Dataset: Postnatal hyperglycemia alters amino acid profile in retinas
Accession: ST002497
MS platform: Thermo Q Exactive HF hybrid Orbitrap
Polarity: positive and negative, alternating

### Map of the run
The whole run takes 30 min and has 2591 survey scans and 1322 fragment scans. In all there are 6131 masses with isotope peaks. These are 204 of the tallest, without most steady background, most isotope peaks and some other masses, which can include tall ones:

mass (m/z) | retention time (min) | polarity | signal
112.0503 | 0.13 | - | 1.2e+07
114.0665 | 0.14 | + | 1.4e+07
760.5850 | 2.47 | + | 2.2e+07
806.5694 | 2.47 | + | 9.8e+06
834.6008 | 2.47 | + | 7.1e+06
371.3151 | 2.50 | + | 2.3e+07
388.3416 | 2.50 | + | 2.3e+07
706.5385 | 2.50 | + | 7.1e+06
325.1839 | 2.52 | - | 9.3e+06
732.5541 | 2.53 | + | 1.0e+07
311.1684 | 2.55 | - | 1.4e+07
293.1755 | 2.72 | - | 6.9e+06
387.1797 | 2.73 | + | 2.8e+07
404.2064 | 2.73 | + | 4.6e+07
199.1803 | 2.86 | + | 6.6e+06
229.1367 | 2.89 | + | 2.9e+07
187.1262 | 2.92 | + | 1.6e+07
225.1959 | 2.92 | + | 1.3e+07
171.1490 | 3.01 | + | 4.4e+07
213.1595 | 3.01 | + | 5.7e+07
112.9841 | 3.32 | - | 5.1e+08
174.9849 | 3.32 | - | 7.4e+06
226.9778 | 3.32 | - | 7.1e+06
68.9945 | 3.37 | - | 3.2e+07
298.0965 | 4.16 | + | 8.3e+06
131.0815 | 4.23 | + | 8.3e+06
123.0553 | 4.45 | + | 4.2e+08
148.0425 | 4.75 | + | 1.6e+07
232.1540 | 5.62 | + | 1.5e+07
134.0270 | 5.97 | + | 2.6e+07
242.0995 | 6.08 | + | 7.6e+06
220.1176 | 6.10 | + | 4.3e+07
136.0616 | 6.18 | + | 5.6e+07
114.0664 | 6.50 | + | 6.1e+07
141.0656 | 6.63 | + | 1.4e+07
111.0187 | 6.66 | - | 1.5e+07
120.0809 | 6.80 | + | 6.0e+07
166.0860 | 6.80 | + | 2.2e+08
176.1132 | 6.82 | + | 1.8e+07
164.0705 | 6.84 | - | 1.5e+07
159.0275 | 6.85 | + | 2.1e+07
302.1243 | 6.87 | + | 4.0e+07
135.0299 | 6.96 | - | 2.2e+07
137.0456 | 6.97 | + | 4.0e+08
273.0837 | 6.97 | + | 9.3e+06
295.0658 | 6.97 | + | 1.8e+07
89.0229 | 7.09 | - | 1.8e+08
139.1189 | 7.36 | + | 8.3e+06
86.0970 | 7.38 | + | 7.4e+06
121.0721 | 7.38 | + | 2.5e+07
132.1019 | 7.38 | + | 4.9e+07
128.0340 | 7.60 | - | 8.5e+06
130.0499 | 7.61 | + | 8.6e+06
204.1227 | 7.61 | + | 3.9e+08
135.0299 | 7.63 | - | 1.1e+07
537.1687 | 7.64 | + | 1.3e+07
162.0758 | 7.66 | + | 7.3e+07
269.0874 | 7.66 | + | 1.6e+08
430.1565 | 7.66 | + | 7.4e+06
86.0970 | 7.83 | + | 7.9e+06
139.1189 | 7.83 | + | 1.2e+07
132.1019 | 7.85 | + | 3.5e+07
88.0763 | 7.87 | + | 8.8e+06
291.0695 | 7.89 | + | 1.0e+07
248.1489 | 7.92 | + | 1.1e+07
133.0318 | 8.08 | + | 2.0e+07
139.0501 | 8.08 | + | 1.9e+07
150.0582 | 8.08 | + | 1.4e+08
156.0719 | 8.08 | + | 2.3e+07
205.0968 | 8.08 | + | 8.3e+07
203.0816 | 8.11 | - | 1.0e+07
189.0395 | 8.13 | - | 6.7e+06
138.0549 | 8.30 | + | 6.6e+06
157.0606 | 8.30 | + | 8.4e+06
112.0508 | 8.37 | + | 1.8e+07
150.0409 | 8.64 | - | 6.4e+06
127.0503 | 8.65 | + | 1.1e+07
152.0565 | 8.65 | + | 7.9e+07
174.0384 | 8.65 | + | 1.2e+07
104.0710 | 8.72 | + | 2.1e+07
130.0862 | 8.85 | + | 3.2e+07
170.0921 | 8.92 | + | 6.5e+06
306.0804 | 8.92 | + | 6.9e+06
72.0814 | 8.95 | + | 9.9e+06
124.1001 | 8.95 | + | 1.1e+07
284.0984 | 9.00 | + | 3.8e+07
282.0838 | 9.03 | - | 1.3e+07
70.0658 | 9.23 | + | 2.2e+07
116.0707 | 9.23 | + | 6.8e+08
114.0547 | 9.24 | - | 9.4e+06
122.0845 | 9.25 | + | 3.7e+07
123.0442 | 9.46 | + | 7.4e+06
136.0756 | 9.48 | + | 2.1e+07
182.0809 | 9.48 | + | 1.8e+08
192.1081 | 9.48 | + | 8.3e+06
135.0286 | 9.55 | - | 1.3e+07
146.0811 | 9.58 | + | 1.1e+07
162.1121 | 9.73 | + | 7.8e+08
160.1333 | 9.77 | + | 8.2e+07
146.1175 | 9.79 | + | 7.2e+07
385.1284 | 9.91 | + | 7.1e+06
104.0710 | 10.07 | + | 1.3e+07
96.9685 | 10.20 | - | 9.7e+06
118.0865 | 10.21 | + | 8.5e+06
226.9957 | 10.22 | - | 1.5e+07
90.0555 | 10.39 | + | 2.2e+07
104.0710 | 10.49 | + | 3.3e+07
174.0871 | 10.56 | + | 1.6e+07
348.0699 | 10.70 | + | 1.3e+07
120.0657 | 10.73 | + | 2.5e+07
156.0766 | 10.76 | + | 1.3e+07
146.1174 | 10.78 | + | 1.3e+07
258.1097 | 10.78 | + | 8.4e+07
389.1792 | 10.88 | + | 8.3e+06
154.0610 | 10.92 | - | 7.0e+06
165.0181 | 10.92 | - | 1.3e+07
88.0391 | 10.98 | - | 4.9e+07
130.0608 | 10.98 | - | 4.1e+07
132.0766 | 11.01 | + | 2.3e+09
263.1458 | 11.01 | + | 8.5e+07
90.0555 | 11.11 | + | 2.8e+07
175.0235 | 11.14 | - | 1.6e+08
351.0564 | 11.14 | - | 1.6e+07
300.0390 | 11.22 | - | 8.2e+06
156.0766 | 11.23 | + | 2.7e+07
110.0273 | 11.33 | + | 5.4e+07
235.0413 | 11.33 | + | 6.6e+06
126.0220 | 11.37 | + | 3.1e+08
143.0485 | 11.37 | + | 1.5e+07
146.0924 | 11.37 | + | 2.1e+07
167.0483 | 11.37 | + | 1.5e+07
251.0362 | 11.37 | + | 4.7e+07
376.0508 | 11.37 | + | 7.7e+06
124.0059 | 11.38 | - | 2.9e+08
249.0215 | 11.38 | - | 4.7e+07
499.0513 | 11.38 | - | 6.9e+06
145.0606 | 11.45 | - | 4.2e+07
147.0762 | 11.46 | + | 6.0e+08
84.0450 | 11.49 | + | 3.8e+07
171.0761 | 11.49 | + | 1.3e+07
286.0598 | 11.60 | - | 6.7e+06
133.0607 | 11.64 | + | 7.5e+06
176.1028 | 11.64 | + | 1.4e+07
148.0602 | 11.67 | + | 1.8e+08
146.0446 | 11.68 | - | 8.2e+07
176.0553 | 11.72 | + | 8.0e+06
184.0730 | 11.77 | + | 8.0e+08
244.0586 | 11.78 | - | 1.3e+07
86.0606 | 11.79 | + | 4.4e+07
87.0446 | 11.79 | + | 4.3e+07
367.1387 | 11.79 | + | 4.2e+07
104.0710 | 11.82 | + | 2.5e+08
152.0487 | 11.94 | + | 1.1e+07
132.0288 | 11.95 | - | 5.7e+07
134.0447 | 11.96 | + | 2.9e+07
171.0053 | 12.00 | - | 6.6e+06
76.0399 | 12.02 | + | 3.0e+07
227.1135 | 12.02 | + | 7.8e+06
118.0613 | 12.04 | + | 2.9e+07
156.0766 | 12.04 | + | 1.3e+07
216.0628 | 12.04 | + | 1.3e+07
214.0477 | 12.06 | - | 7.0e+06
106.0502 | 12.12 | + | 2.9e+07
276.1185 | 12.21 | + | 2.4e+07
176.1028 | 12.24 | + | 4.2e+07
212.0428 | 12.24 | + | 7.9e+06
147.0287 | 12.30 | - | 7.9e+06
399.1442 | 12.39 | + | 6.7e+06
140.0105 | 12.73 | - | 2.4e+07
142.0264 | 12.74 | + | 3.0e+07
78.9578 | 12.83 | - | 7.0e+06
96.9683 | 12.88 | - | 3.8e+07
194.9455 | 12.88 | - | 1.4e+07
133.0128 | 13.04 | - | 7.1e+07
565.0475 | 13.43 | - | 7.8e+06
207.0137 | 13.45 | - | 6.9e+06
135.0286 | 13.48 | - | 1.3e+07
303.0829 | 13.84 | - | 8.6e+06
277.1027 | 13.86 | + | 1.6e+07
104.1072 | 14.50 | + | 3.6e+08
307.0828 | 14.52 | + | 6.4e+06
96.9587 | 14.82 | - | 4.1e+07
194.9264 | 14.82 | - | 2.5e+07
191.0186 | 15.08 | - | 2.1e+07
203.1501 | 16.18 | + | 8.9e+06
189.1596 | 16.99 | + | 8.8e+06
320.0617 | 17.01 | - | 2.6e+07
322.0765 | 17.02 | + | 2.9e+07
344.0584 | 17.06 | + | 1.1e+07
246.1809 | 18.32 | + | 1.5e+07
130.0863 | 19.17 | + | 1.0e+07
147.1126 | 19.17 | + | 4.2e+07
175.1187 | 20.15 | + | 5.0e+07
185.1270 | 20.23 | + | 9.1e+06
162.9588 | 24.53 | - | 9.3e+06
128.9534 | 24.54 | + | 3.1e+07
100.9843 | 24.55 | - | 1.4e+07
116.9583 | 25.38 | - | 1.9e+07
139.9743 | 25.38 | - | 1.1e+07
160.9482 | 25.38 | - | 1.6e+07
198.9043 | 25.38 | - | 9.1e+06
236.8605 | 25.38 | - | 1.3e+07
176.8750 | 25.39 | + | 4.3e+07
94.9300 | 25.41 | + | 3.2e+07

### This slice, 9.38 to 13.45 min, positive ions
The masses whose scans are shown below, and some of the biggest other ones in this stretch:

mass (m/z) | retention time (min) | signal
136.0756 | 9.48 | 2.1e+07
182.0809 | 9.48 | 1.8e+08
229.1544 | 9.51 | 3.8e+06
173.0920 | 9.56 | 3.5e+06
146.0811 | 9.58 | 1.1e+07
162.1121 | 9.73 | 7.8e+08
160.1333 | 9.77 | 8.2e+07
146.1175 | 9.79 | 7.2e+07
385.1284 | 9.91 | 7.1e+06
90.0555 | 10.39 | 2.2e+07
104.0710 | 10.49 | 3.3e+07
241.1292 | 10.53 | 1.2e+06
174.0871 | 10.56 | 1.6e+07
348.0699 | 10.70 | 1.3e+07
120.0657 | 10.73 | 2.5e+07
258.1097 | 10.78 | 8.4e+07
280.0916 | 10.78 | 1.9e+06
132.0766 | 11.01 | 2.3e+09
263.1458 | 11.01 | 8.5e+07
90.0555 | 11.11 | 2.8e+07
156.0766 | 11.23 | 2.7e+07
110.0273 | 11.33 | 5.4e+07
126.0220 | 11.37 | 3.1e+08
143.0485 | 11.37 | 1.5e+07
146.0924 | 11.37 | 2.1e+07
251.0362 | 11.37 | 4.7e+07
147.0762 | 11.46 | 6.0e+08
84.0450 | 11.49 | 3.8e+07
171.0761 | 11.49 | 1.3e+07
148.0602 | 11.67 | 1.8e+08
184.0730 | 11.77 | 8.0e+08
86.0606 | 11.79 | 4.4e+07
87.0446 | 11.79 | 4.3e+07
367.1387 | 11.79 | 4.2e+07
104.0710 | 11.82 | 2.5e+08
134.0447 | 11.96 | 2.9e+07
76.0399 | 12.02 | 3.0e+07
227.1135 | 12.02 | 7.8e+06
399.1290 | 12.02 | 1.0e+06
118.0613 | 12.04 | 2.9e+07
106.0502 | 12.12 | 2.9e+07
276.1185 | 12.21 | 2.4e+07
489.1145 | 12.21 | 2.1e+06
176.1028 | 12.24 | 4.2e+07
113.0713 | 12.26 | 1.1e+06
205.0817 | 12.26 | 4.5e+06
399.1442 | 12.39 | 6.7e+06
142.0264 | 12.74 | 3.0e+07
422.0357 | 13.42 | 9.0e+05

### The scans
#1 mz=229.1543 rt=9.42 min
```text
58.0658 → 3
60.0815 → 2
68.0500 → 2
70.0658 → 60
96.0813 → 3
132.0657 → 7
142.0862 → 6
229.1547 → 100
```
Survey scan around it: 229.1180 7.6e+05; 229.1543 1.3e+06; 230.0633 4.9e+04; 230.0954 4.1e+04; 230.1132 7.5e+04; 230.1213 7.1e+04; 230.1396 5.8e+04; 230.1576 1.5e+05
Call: Composition C11H21N2O3+; not identified further. Estimated probability 0.99. Likely class: Carboxylic acids and derivatives.
Assigned peaks:
58.0658 C3H8N+
60.0815 C3H10N+
70.0658 C4H8N+
96.0813 C6H10N+
132.0657 C5H10NO3+ loss of C6H11N
142.0862 C7H12NO2+ loss of C4H9NO
229.1547 C11H21N2O3+ (precursor)

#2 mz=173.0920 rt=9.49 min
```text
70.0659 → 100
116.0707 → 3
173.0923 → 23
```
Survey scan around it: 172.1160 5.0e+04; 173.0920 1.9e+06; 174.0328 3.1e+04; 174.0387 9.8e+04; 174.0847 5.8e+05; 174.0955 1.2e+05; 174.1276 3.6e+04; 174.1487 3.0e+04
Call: C7H13N2O3+; most likely C7H12N2O3 as [M+H]+. No structure assigned. Estimated probability 0.98. Likely class: Carboxylic acids and derivatives.
Ranked candidates for C7H12N2O3 [M+H]+:
H-pro-gly-oh, O=C(O)CNC(=O)C1CCCN1 0.24
Glycyl-L-proline, NCC(=O)N1CCCC1C(=O)O 0.16
other 0.60
Assigned peaks:
70.0659 C4H8N+
173.0923 C7H13N2O3+ (precursor)

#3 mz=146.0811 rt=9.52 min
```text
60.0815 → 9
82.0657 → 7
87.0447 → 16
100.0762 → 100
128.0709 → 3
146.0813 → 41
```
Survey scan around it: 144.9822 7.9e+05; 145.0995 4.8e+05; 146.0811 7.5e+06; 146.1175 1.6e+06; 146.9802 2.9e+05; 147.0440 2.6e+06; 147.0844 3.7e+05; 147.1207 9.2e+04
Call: C6H12NO3+; most likely C6H11NO3 as [M+H]+. No structure assigned. Estimated probability 0.98. Likely class: Carboxylic acids and derivatives.
Ranked candidates for C6H11NO3 [M+H]+:
CN1CC(O)CC1C(=O)O 0.11
O=C(O)C1CCC(O)CN1 0.03
other 0.86
Assigned peaks:
60.0815 C3H10N+ loss of C3H2O3
82.0657 C5H8N+ loss of CH2O2 + H2O
87.0447 C4H7O2+ loss of C2H5NO
100.0762 C5H10NO+ loss of CH2O2
146.0813 C6H12NO3+ (precursor)

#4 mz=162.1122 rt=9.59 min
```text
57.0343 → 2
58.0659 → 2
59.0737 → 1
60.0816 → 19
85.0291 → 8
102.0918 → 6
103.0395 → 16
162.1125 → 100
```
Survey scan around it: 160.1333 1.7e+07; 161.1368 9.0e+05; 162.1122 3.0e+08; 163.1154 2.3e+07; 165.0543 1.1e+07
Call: Composition C7H16NO3+; not identified further. Estimated probability 1.00. Likely class: Organonitrogen compounds.
Assigned peaks:
57.0343 C3H5O+
58.0659 C3H8N+
60.0816 C3H10N+
85.0291 C4H5O2+
102.0918 C5H12NO+ loss of C2H4O2
103.0395 C4H7O3+ loss of C3H9N
162.1125 C7H16NO3+ (precursor)

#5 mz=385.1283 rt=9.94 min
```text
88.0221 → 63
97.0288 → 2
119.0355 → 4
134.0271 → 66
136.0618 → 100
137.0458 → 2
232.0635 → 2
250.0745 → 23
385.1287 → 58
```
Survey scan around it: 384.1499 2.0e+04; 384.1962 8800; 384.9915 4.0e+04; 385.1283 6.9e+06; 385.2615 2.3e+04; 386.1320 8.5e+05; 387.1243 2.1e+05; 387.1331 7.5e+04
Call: Putatively S-adenosylhomocysteine (C14H20N6O5S, [M+H]+): Nc1ncnc2c1ncn2C1OC(CSCCC(N)C(=O)O)C(O)C1O. Belongs to Nucleosides, nucleotides, and analogues > 5-deoxyribonucleosides.
Assigned peaks:
88.0221 C3H6NS+
97.0288 C5H5O2+
119.0355 C5H3N4+
134.0271 C4H8NO2S+ (piece *SCCC(N)C(=O)O)
136.0618 C5H6N5+ protonated adenine
137.0458 C5H5N4O+
232.0635 C9H14NO4S+
250.0745 C9H16NO5S+ (piece *C1OC(CSCCC(N)C(=O)O)C(O)C1O)
385.1287 C14H21N6O5S+ (precursor)

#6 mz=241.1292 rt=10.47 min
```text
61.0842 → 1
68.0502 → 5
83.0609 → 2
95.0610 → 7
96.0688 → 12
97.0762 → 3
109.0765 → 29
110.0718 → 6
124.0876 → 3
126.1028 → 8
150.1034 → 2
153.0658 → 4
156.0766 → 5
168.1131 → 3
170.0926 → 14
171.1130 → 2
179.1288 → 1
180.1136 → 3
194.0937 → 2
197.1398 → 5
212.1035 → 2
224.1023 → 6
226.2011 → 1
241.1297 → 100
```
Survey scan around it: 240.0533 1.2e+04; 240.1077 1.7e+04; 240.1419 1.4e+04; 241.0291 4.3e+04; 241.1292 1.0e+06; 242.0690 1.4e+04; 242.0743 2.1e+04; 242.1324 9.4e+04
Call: [M+H]+ of Anserine (C10H16N4O3); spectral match. Cn1cncc1CC(N=C(O)CCN)C(=O)O.
Assigned peaks:
68.0502 C4H6N+
83.0609 C4H7N2+ (piece *c1cncn1C)
95.0610 C5H7N2+ (piece *Cc1cncn1C)
97.0762 C5H9N2+ (piece *Cc1cncn1C)
109.0765 C6H9N2+
110.0718 C5H8N3+ histidine immonium
124.0876 C6H10N3+
126.1028 C6H12N3+
150.1034 C8H12N3+ loss of C2H5NO3
153.0658 C7H9N2O2+ (piece *C(Cc1cncn1C)C(=O)O)
168.1131 C8H14N3O+ loss of C2H3NO2
170.0926 C7H12N3O2+ loss of C3H5NO
179.1288 C9H15N4+ loss of CH2O3
180.1136 C9H14N3O+ loss of CH3NO2
194.0937 C9H12N3O2+ loss of CH5NO
197.1398 C9H17N4O+ loss of CO2
212.1035 C9H14N3O3+ loss of CH3N
241.1297 C10H17N4O3+ (precursor)

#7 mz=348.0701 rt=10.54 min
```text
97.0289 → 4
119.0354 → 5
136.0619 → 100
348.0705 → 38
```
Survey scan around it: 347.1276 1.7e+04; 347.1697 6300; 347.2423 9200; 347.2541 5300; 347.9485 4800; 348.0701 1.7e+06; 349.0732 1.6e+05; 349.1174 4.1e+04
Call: [M+H]+ of adenosine 5'-monophosphate (C10H14N5O7P); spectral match. Nc1ncnc2c1ncn2C1OC(COP(=O)(O)O)C(O)C1O Alternative with the same formula: 3'-AMP (Nc1ncnc2c1ncn2C1OC(CO)C(OP(=O)(O)O)C1O).
Assigned peaks:
97.0289 C5H5O2+
119.0354 C5H3N4+
136.0619 C5H6N5+
348.0705 C10H15N5O7P+ (precursor)

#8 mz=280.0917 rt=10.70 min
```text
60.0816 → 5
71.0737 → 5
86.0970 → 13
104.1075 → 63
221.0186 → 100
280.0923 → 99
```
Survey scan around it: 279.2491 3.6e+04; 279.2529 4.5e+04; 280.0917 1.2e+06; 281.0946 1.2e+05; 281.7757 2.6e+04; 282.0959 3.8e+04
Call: Best structure, with high confidence: Glycero-3-phosphocholine, C[N+](C)(C)CCOP(=O)([O-])OCC(O)CO (C8H20NO6P, [M+Na]+). Estimated probability 0.98. Likely class: Glycerophospholipids.
Ranked candidates for C8H20NO6P [M+Na]+:
Glycero-3-phosphocholine, C[N+](C)(C)CCOP(=O)([O-])OCC(O)CO 0.98
other 0.02
Assigned peaks:
60.0816 C3H10N+ protonated trimethylamine
86.0970 C5H12N+
104.1075 C5H14NO+ choline
221.0186 C5H11NaO6P+ (piece *CCOP(=O)([O-])OCC(O)CO)
280.0923 C8H20NNaO6P+ (precursor)

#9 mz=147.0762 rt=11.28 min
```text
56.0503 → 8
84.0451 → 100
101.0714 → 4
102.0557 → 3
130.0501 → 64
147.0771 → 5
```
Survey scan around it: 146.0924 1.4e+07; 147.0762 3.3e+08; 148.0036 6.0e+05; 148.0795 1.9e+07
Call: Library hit: Glutamine; C5H10N2O3; [M+H]+; N=C(O)CCC(N)C(=O)O.
Assigned peaks:
56.0503 C3H6N+ loss of C2H5NO3
84.0451 C4H6NO+ loss of CH5NO2
101.0714 C4H9N2O+ loss of CH2O2
102.0557 C4H8NO2+ loss of CH3NO
130.0501 C5H8NO3+ loss of NH3
147.0771 C5H11N2O3+ (precursor)

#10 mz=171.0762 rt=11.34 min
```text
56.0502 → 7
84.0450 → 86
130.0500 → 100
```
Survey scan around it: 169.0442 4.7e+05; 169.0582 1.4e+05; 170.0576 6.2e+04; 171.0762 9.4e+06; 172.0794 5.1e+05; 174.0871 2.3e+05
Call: Composition C7H11N2O3+; not identified further. Estimated probability 1.00.
Assigned peaks:
56.0502 C3H6N+
84.0450 C4H6NO+ loss of C3H5NO2
130.0500 C5H8NO3+ loss of C2H3N

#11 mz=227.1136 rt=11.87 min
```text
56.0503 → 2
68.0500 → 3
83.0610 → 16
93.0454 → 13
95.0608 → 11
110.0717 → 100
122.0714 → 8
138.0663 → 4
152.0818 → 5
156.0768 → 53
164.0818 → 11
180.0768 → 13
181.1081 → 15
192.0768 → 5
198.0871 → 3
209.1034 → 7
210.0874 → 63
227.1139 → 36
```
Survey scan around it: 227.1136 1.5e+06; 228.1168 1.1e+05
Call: [M+H]+, C9H14N4O3, NCCC(O)=NC(Cc1cnc[nH]1)C(=O)O, Carnosine [level 2]. Compound class: Organic acids and derivatives / Peptidomimetics.
Assigned peaks:
56.0503 C3H6N+
83.0610 C4H7N2+ (piece *Cc1cnc[nH]1)
93.0454 C5H5N2+
95.0608 C5H7N2+
110.0717 C5H8N3+ histidine immonium
122.0714 C6H8N3+
138.0663 C6H8N3O+ loss of C3H7NO2
152.0818 C7H10N3O+ loss of C2H5NO2
156.0768 C6H10N3O2+ loss of C3H5NO
164.0818 C8H10N3O+ loss of CH5NO2
180.0768 C8H10N3O2+ loss of CH5NO
181.1081 C8H13N4O+ loss of CH2O2
192.0768 C9H10N3O2+ loss of H2O + NH3
198.0871 C8H12N3O3+ loss of CH3N
209.1034 C9H13N4O2+ loss of H2O
210.0874 C9H12N3O3+ loss of NH3
227.1139 C9H15N4O3+ (precursor)

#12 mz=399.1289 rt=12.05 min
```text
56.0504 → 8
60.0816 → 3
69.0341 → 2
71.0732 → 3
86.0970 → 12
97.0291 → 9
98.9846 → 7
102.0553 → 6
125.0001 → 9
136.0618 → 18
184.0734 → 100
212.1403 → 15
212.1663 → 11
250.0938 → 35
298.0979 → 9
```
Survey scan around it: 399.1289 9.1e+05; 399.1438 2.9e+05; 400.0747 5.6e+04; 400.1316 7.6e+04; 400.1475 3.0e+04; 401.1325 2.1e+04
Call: By mass alone: 136.0618 C5H6N5+, 102.0553 C4H8NO2+, 97.0291 C5H5O2+, 86.0970 C5H12N+.

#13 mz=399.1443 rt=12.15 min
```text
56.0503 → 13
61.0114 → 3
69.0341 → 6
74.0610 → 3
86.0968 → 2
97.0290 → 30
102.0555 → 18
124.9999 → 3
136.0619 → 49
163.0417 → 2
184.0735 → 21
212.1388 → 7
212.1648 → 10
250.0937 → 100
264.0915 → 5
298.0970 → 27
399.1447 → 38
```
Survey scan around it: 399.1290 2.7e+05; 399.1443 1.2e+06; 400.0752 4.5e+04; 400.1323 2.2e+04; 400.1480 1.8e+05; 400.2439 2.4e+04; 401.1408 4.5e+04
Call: C15H23N6O5S, seen as [M]+. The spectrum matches S-adenosyl-L-methionine, C1(O)C(C[S+](C)CCC(N)C(=O)O)OC(n2cnc3c(N)ncnc32)C1O (MSI level 2).
Assigned peaks:
56.0503 C3H6N+
61.0114 C2H5S+
69.0341 C4H5O+
74.0610 C3H8NO+
97.0290 C5H5O2+
102.0555 C4H8NO2+ (piece *CCC(N)C(=O)O)
136.0619 C5H6N5+ protonated adenine
250.0937 C10H12N5O3+ (piece *CC1OC(n2cnc3c(N)ncnc32)C(O)C1O)
298.0970 C11H16N5O3S+
399.1447 C15H23N6O5S+ (precursor)

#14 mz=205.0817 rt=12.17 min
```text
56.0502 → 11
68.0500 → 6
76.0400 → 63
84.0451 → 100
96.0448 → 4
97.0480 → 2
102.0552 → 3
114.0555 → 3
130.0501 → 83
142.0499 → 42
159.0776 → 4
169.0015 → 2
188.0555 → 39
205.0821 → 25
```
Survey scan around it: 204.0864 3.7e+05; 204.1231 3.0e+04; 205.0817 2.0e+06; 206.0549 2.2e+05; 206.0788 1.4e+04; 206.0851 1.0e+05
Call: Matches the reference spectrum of Glutamylglycine. Formula C7H12N2O5, ion [M+H]+, structure C(N)(CCC(=O)NCC(=O)O)C(=O)O. (Carboxylic acids and derivatives).
Assigned peaks:
56.0502 C3H6N+
68.0500 C4H6N+
76.0400 C2H6NO2+
84.0451 C4H6NO+
96.0448 C5H6NO+
102.0552 C4H8NO2+ (piece *CCC(N)C(=O)O)
114.0555 C5H8NO2+ loss of C2H5NO3
130.0501 C5H8NO3+ loss of C2H5NO2
142.0499 C6H8NO3+ loss of CH5NO2
159.0776 C6H11N2O3+ loss of CH2O2
188.0555 C7H10NO5+ loss of NH3
205.0821 C7H13N2O5+ (precursor)

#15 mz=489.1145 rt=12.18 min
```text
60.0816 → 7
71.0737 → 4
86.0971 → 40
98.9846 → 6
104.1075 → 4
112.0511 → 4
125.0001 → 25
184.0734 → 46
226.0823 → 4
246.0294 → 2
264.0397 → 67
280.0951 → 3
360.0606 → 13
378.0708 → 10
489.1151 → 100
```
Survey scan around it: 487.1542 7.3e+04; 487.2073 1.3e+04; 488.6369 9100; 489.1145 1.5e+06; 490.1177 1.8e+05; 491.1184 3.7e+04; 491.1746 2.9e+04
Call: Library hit: Citicoline; C14H27N4O11P2; [M]+; C[N+](C)(C)CCOP(=O)(O)OP(=O)(O)OCC1OC(n2ccc(N)nc2=O)C(O)C1O. Compound class: Nucleosides, nucleotides, and analogues > Pyrimidine nucleotides.
Assigned peaks:
60.0816 C3H10N+ protonated trimethylamine
86.0971 C5H12N+
98.9846 H4O4P+
104.1075 C5H14NO+ choline
112.0511 C4H6N3O+ (piece *n1ccc(N)nc1=O)
125.0001 C2H6O4P+
184.0734 C5H15NO4P+ phosphocholine head group
226.0823 C9H12N3O4+ (piece *CC1OC(n2ccc(N)nc2=O)C(O)C1O)
264.0397 C5H16NO7P2+
280.0951 C10H19NO6P+
489.1151 C14H27N4O11P2+ (precursor)

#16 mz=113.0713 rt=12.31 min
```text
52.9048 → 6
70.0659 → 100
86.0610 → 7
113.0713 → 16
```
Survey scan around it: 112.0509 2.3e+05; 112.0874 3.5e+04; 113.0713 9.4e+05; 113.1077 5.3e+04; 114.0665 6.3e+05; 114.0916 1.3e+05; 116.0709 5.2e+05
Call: C5H9N2O+; most likely C5H8N2O as [M+H]+. No structure assigned. A better scan would help confirm this. Estimated probability 0.91.
Assigned peaks:
70.0659 C4H8N+ loss of HNCO
86.0610 C4H8NO+ loss of HCN
113.0713 C5H9N2O+ (precursor)

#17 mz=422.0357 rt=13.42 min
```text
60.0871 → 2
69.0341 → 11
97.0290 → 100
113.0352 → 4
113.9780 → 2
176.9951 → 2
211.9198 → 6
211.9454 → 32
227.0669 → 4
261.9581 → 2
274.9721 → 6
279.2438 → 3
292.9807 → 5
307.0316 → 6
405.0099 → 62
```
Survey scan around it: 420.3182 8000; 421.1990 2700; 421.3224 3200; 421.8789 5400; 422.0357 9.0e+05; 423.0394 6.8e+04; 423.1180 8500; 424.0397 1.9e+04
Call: Losses from the precursor: NH3 to 405.0099. By mass alone: 97.0290 C5H5O2+, 69.0341 C4H5O+.

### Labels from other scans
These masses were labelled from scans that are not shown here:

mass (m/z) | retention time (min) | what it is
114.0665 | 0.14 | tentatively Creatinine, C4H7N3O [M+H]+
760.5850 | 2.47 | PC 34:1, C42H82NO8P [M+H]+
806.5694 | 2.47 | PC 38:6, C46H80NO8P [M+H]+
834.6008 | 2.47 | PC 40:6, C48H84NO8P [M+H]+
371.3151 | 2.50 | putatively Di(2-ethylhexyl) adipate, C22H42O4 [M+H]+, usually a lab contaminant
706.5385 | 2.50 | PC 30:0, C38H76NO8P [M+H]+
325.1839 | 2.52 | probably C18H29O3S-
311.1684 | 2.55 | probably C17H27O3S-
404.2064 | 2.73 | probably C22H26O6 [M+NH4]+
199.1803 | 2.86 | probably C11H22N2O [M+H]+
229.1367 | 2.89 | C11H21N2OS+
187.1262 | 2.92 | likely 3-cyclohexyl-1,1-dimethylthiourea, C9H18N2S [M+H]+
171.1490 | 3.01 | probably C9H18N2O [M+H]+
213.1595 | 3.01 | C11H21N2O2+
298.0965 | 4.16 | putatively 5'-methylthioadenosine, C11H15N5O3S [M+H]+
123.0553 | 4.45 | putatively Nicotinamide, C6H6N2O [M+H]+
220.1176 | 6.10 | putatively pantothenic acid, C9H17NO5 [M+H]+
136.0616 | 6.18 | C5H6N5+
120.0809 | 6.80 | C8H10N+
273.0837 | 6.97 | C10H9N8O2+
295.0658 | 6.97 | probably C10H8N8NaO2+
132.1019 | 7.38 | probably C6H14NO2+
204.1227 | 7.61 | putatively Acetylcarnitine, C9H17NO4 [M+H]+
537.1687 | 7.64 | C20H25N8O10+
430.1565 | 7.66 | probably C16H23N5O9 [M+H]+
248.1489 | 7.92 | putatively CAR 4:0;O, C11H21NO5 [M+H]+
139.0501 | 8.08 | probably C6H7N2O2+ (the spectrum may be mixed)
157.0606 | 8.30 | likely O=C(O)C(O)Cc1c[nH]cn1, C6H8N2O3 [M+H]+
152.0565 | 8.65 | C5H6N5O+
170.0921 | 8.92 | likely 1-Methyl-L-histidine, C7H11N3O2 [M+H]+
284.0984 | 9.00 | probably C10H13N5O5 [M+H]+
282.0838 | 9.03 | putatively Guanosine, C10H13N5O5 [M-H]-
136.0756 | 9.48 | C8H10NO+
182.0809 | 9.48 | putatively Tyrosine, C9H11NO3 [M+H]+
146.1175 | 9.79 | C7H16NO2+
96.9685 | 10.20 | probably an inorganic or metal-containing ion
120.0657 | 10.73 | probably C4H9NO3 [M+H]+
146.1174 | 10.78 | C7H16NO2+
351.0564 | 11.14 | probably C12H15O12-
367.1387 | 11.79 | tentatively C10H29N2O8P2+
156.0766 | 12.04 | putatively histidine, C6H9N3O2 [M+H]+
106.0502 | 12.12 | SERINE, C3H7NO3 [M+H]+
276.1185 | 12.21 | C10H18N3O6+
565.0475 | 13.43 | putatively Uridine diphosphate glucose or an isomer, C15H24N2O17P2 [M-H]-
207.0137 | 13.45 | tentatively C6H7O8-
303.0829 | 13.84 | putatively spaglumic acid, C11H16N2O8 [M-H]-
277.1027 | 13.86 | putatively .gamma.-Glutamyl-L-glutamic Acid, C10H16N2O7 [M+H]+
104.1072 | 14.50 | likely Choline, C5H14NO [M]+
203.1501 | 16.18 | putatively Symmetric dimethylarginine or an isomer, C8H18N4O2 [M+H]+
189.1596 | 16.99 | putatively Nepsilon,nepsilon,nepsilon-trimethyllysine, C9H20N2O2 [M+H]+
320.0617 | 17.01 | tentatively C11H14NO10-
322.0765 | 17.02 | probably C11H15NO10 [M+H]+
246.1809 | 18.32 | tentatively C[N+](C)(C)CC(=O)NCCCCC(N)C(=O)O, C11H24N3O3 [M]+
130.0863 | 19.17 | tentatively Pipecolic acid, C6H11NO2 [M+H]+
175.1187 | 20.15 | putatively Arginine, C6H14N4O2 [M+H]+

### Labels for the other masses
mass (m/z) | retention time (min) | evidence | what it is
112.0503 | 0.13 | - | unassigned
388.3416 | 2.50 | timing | probably [M+NH4]+ of the molecule that gives 371.3151 (putatively Di(2-ethylhexyl) adipate), usually a lab contaminant
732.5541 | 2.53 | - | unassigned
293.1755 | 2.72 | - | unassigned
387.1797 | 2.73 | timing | probably [M+H]+ of the molecule that gives 404.2064 (C22H26O6)
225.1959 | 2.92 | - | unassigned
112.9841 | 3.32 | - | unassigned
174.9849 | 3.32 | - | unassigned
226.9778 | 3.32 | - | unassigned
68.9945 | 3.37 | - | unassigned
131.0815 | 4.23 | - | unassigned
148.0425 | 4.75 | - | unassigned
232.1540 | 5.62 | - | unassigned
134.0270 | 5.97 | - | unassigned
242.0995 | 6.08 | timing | probably [M+Na]+ of the molecule that gives 220.1176 (putatively pantothenic acid)
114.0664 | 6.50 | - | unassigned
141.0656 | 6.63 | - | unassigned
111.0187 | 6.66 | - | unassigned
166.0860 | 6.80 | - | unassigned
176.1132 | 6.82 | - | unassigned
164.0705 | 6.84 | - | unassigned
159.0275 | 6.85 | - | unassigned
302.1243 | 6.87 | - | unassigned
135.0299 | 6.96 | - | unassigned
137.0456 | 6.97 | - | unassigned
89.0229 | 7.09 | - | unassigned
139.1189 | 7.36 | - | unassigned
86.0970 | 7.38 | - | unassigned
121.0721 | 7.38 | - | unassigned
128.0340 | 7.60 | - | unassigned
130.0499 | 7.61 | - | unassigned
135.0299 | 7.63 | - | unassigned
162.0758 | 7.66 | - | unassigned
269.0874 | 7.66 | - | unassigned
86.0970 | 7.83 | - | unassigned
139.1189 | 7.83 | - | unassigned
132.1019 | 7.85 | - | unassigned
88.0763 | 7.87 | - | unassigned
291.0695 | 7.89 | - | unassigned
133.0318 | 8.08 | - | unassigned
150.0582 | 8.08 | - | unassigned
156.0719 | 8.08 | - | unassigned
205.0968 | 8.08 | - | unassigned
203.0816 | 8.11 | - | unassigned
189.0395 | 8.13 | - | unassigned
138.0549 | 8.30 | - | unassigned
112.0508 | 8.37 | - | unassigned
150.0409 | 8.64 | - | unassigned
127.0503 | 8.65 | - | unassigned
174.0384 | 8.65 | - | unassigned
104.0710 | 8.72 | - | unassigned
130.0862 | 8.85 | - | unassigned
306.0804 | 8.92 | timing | probably [M+Na]+ of the molecule that gives 284.0984 (C10H13N5O5)
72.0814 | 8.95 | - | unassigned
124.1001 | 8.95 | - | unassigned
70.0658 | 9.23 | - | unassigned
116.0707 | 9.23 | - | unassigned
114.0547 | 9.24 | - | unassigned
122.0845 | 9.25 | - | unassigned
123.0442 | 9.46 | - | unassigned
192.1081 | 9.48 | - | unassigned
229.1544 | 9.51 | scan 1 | C11H21N2O3+
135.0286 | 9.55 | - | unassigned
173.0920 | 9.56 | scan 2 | probably C7H12N2O3 [M+H]+
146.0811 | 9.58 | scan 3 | probably C6H11NO3 [M+H]+
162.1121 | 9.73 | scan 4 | C7H16NO3+
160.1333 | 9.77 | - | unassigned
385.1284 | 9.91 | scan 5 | putatively S-adenosylhomocysteine, C14H20N6O5S [M+H]+
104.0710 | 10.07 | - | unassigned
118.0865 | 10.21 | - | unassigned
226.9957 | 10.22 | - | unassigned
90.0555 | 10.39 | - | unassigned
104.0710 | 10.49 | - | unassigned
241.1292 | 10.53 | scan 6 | putatively Anserine, C10H16N4O3 [M+H]+
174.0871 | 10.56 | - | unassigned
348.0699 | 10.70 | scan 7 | putatively adenosine 5'-monophosphate or an isomer, C10H14N5O7P [M+H]+
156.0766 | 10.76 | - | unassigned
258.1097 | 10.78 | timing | probably [M+H]+ of the molecule that gives 280.0916 (Glycero-3-phosphocholine)
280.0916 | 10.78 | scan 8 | Glycero-3-phosphocholine, C8H20NO6P [M+Na]+
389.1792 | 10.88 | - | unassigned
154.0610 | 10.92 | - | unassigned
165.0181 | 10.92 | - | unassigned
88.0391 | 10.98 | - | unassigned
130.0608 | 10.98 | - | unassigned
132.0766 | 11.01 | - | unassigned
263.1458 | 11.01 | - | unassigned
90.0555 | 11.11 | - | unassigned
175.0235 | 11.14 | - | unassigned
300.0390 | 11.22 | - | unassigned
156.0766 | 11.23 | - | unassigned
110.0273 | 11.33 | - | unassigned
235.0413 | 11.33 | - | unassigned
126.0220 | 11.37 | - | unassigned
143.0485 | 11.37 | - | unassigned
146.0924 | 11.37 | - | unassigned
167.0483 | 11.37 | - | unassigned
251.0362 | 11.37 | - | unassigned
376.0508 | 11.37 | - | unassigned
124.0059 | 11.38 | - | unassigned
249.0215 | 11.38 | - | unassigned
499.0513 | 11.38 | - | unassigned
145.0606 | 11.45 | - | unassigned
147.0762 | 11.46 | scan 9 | putatively Glutamine, C5H10N2O3 [M+H]+
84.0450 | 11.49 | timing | probably an in-source fragment of the molecule that gives 147.0762 (putatively Glutamine)
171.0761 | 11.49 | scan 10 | C7H11N2O3+
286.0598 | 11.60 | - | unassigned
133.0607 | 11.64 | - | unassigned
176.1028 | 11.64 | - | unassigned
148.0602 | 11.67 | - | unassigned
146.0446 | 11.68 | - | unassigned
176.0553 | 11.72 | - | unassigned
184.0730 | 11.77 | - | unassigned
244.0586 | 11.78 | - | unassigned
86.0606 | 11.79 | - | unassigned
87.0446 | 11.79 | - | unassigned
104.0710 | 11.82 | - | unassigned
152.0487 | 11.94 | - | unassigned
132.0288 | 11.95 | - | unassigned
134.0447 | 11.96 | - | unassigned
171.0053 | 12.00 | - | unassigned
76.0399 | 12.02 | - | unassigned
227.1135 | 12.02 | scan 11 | putatively Carnosine, C9H14N4O3 [M+H]+
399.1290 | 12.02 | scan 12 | unassigned
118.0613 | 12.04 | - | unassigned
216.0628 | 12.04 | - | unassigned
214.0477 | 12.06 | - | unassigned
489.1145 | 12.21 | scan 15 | putatively Citicoline, C14H27N4O11P2 [M]+
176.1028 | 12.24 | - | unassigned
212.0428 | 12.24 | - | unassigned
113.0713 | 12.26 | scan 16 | probably C5H8N2O [M+H]+
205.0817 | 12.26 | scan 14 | putatively Glutamylglycine, C7H12N2O5 [M+H]+
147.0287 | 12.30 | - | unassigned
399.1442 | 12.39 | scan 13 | putatively S-adenosyl-L-methionine, C15H23N6O5S [M]+
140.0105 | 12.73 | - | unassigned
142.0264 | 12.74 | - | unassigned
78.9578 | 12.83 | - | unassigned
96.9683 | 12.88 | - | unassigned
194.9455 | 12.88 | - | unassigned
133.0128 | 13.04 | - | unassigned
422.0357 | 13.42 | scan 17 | unassigned
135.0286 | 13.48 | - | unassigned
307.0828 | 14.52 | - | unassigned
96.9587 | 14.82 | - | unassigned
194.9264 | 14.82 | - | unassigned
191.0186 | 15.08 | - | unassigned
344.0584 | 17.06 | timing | probably [M+Na]+ of the molecule that gives 322.0765 (C11H15NO10)
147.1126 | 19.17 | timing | probably [M+NH4]+ of the molecule that gives 130.0863 (tentatively Pipecolic acid)
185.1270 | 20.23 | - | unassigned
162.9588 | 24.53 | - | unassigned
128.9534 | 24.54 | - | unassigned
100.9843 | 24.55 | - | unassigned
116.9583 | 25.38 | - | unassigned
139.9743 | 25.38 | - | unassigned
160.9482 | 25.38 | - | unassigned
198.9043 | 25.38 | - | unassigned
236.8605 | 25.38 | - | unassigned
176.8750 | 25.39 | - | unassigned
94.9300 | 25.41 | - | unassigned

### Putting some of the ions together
- At 2.50 min, 2 masses probably come from one molecule, putatively Di(2-ethylhexyl) adipate (C22H42O4), usually a lab contaminant: 371.3151 [M+H]+ and 388.3416 [M+NH4]+.
- At 2.73 min, 2 masses probably come from one molecule, C22H26O6: 404.2064 [M+NH4]+ and 387.1797 [M+H]+.
- At 6.10 min, 2 masses probably come from one molecule, putatively pantothenic acid (C9H17NO5): 220.1176 [M+H]+ and 242.0995 [M+Na]+.
- At 9.00 min, 2 masses probably come from one molecule, C10H13N5O5: 284.0984 [M+H]+ and 306.0804 [M+Na]+.
- At 10.78 min, 2 masses probably come from one molecule, Glycero-3-phosphocholine (C8H20NO6P): 280.0916 [M+Na]+ and 258.1097 [M+H]+.
- At 11.46 min, 2 masses probably come from one molecule, putatively Glutamine (C5H10N2O3): 147.0762 [M+H]+ and 84.0450 fragment.
- At 17.02 min, 2 masses probably come from one molecule, C11H15NO10: 322.0765 [M+H]+ and 344.0584 [M+Na]+.
- At 19.17 min, 2 masses probably come from one molecule, tentatively Pipecolic acid (C6H11NO2): 130.0863 [M+H]+ and 147.1126 [M+NH4]+.